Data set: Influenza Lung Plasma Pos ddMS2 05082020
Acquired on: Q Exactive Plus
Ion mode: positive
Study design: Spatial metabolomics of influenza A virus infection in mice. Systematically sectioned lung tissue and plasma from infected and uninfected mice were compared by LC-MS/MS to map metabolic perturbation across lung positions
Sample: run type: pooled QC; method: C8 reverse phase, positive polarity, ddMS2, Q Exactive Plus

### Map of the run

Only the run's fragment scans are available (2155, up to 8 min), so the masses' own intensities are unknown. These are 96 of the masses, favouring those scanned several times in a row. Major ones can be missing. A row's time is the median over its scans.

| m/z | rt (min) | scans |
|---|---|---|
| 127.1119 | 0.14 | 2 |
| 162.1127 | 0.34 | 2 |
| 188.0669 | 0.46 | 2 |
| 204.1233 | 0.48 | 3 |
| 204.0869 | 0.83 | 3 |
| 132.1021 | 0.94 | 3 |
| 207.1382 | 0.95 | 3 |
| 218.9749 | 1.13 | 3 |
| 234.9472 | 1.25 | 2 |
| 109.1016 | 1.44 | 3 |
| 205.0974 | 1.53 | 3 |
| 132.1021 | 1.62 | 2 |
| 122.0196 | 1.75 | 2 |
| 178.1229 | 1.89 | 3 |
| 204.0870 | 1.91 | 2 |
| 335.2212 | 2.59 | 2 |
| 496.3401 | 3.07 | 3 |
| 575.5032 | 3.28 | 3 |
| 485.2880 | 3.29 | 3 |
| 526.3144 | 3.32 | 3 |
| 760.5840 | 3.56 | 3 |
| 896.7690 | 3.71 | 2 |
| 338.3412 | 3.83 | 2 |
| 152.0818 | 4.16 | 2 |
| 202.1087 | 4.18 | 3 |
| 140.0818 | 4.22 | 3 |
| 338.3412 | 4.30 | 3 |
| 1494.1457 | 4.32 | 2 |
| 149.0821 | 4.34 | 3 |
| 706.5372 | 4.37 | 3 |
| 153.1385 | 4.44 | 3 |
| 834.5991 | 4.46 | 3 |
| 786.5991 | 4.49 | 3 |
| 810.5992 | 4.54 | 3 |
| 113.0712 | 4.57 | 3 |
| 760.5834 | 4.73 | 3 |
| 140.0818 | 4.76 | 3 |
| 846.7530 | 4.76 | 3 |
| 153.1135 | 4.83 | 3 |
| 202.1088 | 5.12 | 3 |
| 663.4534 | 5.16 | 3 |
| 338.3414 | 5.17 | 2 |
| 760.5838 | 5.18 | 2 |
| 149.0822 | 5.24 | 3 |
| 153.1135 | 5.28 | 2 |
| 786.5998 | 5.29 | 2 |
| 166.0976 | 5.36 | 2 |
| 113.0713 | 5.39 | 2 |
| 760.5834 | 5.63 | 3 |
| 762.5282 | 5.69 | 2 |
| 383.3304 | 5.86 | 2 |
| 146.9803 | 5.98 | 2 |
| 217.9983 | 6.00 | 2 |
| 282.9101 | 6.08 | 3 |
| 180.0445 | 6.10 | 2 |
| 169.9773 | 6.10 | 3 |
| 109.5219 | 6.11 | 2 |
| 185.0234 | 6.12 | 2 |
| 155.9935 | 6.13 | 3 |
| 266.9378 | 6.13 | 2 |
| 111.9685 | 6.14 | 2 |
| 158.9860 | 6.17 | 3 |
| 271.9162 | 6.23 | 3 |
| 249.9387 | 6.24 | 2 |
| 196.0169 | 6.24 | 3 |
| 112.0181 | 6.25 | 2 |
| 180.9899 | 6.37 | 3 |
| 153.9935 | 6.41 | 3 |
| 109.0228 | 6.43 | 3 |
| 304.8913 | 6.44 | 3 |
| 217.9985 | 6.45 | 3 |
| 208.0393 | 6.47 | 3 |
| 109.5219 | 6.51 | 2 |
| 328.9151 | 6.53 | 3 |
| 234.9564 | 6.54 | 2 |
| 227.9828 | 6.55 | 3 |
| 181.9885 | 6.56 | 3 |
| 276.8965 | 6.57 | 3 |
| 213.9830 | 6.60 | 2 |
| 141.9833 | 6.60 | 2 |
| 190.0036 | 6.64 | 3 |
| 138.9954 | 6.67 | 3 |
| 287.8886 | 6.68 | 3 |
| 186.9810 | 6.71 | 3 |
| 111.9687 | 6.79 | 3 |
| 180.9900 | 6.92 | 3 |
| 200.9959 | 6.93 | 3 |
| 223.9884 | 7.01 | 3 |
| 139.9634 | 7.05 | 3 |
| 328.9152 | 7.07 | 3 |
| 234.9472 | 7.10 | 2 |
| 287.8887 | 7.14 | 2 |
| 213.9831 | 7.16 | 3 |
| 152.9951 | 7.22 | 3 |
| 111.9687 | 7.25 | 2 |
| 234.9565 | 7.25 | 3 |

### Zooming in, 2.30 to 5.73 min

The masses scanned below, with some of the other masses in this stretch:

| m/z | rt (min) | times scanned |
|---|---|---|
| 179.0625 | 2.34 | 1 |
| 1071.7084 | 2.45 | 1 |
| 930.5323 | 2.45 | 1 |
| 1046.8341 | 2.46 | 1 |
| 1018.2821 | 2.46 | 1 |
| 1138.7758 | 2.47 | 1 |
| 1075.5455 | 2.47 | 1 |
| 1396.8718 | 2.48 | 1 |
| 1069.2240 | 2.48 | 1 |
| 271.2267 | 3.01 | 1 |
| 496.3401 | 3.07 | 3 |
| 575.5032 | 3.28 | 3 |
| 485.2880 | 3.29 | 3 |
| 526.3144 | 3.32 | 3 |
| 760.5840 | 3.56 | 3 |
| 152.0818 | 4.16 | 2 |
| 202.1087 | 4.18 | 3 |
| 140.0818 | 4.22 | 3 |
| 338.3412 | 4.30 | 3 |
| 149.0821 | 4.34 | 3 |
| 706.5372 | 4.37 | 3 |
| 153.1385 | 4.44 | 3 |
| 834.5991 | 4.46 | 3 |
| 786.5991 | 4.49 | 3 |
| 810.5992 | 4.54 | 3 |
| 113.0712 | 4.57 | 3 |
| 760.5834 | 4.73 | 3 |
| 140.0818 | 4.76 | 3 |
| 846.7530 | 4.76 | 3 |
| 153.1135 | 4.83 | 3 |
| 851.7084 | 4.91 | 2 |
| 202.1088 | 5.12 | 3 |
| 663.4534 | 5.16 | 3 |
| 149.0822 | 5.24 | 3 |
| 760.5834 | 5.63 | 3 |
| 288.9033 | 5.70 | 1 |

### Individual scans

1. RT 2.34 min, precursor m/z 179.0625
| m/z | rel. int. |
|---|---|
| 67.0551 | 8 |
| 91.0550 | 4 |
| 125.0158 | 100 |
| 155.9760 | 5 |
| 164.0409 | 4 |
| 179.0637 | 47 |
Ion formula C11H12Cl+; adduct and structure open. May be an in-source fragment.
Assigned peaks: 67.0551 = C5H7+ loss of C6H5Cl | 91.0550 = C7H7+ loss of C4H5Cl | 125.0158 = C7H6Cl+ loss of C4H6 | 179.0637 = C11H12Cl+ precursor

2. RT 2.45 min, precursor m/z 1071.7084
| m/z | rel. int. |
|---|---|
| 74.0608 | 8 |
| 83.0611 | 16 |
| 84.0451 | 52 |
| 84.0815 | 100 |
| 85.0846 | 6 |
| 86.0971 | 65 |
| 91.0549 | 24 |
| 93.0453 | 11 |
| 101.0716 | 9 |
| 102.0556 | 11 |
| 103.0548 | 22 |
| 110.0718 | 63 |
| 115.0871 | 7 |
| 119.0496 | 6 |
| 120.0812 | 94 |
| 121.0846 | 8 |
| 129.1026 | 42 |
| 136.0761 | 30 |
By mass alone: 136.0761 C8H10NO+, 129.1026 C6H13N2O+, 120.0812 C8H10N+, 115.0871 C5H11N2O+, 110.0718 C5H8N3+, 103.0548 C8H7+, 102.0556 C4H8NO2+, 101.0716 C4H9N2O+, 93.0453 C5H5N2+, 91.0549 C7H7+, 86.0971 C5H12N+, 84.0815 C5H10N+, 84.0451 C4H6NO+, 83.0611 C4H7N2+, 74.0608 C3H8NO+. Commonly read as 136.0761 (tyrosine immonium), 120.0812 (phenylalanine immonium), 110.0718 (histidine immonium), though other structures fit.

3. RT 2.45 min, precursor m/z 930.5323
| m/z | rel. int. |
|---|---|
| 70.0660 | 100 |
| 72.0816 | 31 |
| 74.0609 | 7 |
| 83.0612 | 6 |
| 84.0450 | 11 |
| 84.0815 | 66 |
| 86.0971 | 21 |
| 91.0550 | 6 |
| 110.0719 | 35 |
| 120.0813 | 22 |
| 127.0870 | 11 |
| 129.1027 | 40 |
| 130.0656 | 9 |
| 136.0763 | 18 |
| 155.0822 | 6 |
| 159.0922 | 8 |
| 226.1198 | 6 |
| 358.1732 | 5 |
By mass alone: 159.0922 C10H11N2+, 155.0822 C7H11N2O2+, 136.0763 C8H10NO+, 130.0656 C9H8N+, 129.1027 C6H13N2O+, 127.0870 C6H11N2O+, 120.0813 C8H10N+, 110.0719 C5H8N3+, 91.0550 C7H7+, 86.0971 C5H12N+, 84.0815 C5H10N+, 84.0450 C4H6NO+, 83.0612 C4H7N2+, 74.0609 C3H8NO+, 72.0816 C4H10N+, 70.0660 C4H8N+. Commonly read as 136.0763 (tyrosine immonium), 120.0813 (phenylalanine immonium), 110.0719 (histidine immonium), though other structures fit.

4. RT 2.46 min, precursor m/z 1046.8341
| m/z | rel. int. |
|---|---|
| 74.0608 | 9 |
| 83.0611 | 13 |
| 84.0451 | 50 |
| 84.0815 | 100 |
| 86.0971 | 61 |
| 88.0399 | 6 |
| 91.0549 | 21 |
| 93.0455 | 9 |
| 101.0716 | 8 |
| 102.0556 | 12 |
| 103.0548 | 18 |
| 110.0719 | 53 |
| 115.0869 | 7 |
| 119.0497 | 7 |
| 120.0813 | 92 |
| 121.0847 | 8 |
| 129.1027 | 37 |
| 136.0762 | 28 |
By mass alone: 136.0762 C8H10NO+, 129.1027 C6H13N2O+, 120.0813 C8H10N+, 115.0869 C5H11N2O+, 110.0719 C5H8N3+, 103.0548 C8H7+, 102.0556 C4H8NO2+, 101.0716 C4H9N2O+, 93.0455 C5H5N2+, 91.0549 C7H7+, 88.0399 C3H6NO2+, 86.0971 C5H12N+, 84.0815 C5H10N+, 84.0451 C4H6NO+, 83.0611 C4H7N2+, 74.0608 C3H8NO+. Commonly read as 136.0762 (tyrosine immonium), 120.0813 (phenylalanine immonium), 110.0719 (histidine immonium), though other structures fit.

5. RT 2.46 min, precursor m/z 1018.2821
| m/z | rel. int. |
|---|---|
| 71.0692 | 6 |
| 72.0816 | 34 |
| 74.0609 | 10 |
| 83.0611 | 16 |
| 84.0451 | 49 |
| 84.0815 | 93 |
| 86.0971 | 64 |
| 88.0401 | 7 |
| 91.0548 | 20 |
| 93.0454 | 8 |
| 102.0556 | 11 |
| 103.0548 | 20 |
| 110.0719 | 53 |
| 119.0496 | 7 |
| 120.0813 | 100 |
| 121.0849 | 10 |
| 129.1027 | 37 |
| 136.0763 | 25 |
By mass alone: 136.0763 C8H10NO+, 129.1027 C6H13N2O+, 120.0813 C8H10N+, 110.0719 C5H8N3+, 103.0548 C8H7+, 102.0556 C4H8NO2+, 93.0454 C5H5N2+, 91.0548 C7H7+, 88.0401 C3H6NO2+, 86.0971 C5H12N+, 84.0815 C5H10N+, 84.0451 C4H6NO+, 83.0611 C4H7N2+, 74.0609 C3H8NO+, 72.0816 C4H10N+. Commonly read as 136.0763 (tyrosine immonium), 120.0813 (phenylalanine immonium), 110.0719 (histidine immonium), though other structures fit.

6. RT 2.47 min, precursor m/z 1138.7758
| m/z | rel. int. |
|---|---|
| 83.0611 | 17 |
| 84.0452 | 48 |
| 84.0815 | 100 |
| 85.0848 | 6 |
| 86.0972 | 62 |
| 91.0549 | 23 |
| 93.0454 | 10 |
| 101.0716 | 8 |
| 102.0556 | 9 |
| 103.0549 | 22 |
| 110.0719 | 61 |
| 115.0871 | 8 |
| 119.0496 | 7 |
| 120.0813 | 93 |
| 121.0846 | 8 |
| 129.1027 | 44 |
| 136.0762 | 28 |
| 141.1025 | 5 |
By mass alone: 136.0762 C8H10NO+, 129.1027 C6H13N2O+, 120.0813 C8H10N+, 115.0871 C5H11N2O+, 110.0719 C5H8N3+, 103.0549 C8H7+, 102.0556 C4H8NO2+, 101.0716 C4H9N2O+, 93.0454 C5H5N2+, 91.0549 C7H7+, 86.0972 C5H12N+, 84.0815 C5H10N+, 84.0452 C4H6NO+, 83.0611 C4H7N2+. Commonly read as 136.0762 (tyrosine immonium), 120.0813 (phenylalanine immonium), 110.0719 (histidine immonium), though other structures fit.

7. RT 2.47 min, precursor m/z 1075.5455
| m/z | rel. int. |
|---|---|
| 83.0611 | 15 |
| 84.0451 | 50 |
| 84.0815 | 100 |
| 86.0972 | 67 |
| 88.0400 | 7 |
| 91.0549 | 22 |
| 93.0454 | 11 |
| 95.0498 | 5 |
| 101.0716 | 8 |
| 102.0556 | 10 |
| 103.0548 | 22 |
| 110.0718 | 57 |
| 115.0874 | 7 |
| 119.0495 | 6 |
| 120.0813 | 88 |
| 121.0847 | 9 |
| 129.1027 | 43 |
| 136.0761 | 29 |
By mass alone: 129.1027 C6H13N2O+, 120.0813 C8H10N+, 115.0874 C5H11N2O+, 110.0718 C5H8N3+, 103.0548 C8H7+, 102.0556 C4H8NO2+, 101.0716 C4H9N2O+, 93.0454 C5H5N2+, 91.0549 C7H7+, 88.0400 C3H6NO2+, 86.0972 C5H12N+, 84.0815 C5H10N+, 84.0451 C4H6NO+, 83.0611 C4H7N2+. Commonly read as 120.0813 (phenylalanine immonium), 110.0718 (histidine immonium), 91.0549 (benzyl or tropylium), though other structures fit.

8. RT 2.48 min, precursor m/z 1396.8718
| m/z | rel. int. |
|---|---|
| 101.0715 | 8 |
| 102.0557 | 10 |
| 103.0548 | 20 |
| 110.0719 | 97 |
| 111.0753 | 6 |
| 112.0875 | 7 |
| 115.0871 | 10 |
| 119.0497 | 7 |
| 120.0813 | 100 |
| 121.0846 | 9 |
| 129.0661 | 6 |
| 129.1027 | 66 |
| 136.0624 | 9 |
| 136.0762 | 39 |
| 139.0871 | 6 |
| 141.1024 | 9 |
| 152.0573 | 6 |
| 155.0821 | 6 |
By mass alone: 155.0821 C7H11N2O2+, 139.0871 C7H11N2O+, 136.0762 C8H10NO+, 136.0624 C5H6N5+, 129.1027 C6H13N2O+, 129.0661 C5H9N2O2+, 120.0813 C8H10N+, 115.0871 C5H11N2O+, 112.0875 C5H10N3+, 110.0719 C5H8N3+, 103.0548 C8H7+, 102.0557 C4H8NO2+, 101.0715 C4H9N2O+. Commonly read as 136.0762 (tyrosine immonium), 120.0813 (phenylalanine immonium), 110.0719 (histidine immonium), though other structures fit.

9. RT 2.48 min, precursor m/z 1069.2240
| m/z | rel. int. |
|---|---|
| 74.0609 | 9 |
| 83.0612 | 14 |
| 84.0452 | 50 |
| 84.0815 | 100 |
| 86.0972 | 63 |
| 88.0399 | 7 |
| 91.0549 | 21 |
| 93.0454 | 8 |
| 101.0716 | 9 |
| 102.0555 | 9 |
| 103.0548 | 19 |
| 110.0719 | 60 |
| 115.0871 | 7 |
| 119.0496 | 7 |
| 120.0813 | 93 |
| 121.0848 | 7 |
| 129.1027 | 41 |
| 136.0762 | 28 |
By mass alone: 136.0762 C8H10NO+, 129.1027 C6H13N2O+, 120.0813 C8H10N+, 115.0871 C5H11N2O+, 110.0719 C5H8N3+, 103.0548 C8H7+, 102.0555 C4H8NO2+, 101.0716 C4H9N2O+, 93.0454 C5H5N2+, 91.0549 C7H7+, 88.0399 C3H6NO2+, 86.0972 C5H12N+, 84.0815 C5H10N+, 84.0452 C4H6NO+, 83.0612 C4H7N2+, 74.0609 C3H8NO+. Commonly read as 136.0762 (tyrosine immonium), 120.0813 (phenylalanine immonium), 110.0719 (histidine immonium), though other structures fit.

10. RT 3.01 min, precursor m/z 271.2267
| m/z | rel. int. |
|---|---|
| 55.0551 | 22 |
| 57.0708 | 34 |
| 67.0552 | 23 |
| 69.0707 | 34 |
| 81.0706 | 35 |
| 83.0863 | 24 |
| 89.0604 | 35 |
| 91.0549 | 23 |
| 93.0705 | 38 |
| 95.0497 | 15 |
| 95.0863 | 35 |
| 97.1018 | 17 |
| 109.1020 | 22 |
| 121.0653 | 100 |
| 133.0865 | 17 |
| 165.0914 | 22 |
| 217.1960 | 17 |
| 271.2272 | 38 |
Ion formula probably C16H31O3+.
Assigned peaks: 55.0551 = C4H7+ | 57.0708 = C4H9+ | 67.0552 = C5H7+ | 69.0707 = C5H9+ | 81.0706 = C6H9+ loss of C10H22O3 | 83.0863 = C6H11+ loss of C10H20O3 | 91.0549 = C7H7+ | 93.0705 = C7H9+ | 95.0497 = C6H7O+ | 95.0863 = C7H11+ loss of C9H20O3 | 97.1018 = C7H13+ loss of C9H18O3 | 109.1020 = C8H13+ loss of C8H18O3 | 121.0653 = C8H9O+ | 217.1960 = C16H25+ loss of 3 H2O | 271.2272 = C16H31O3+ precursor

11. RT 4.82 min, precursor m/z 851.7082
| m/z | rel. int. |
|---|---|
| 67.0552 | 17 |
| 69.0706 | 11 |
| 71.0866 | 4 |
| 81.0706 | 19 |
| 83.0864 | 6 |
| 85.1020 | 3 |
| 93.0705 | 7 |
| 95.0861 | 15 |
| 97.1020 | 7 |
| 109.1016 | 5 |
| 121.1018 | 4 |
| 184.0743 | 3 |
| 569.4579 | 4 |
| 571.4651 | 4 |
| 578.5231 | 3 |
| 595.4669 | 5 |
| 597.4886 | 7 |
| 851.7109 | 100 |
Likely formula C53H96O6 ([M+Na]+, ion C53H96NaO6+).
Assigned peaks: 67.0552 = C5H7+ | 69.0706 = C5H9+ | 71.0866 = C5H11+ | 81.0706 = C6H9+ | 83.0864 = C6H11+ | 85.1020 = C6H13+ | 93.0705 = C7H9+ | 95.0861 = C7H11+ | 97.1020 = C7H13+ | 109.1016 = C8H13+ | 121.1018 = C9H13+ | 597.4886 = C37H66NaO4+ | 851.7109 = C53H96NaO6+ precursor

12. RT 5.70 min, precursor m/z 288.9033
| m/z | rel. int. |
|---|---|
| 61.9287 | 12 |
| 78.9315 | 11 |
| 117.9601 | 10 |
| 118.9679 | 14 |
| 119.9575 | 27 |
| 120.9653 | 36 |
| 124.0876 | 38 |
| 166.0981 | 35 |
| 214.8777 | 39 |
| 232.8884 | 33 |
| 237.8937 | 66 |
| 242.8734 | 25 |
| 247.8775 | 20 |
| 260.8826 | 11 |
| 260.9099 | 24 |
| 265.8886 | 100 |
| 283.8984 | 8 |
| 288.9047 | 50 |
Likely inorganic or metal-containing ion.

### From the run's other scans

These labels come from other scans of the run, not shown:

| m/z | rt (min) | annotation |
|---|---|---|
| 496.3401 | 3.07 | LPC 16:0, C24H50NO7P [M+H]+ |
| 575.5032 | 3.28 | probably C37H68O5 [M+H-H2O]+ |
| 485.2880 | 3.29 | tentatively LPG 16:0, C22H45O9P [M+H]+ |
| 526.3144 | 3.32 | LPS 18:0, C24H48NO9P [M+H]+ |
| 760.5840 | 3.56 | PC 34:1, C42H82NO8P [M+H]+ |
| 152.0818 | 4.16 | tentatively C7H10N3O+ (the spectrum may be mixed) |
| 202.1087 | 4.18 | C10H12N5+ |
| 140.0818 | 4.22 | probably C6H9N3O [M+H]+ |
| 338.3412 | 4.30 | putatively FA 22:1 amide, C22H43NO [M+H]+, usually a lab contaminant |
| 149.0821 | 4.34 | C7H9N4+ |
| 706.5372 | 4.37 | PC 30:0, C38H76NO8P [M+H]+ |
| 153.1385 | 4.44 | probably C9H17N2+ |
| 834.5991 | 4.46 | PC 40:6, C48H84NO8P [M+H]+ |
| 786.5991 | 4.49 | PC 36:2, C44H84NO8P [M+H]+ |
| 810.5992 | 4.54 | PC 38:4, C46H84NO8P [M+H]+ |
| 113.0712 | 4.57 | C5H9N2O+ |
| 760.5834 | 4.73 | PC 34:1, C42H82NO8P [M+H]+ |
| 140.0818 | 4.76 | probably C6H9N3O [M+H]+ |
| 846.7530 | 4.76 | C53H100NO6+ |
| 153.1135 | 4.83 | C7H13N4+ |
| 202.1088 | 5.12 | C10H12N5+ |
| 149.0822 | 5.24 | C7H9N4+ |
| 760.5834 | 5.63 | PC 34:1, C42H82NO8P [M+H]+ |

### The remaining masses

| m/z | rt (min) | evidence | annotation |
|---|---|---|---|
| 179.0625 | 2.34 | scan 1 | probably C11H12Cl+ |
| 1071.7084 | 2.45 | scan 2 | not assigned |
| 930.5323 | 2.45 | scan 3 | not assigned |
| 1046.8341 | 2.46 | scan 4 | not assigned |
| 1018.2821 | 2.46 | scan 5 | not assigned |
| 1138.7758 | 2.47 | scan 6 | not assigned |
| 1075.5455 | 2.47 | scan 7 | not assigned |
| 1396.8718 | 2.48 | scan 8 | not assigned |
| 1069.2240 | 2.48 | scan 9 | not assigned |
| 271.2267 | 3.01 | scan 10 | tentatively C16H31O3+ |
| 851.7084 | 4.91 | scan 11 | probably C53H96O6 [M+Na]+ |
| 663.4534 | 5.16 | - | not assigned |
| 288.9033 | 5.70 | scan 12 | probably an inorganic or metal-containing ion |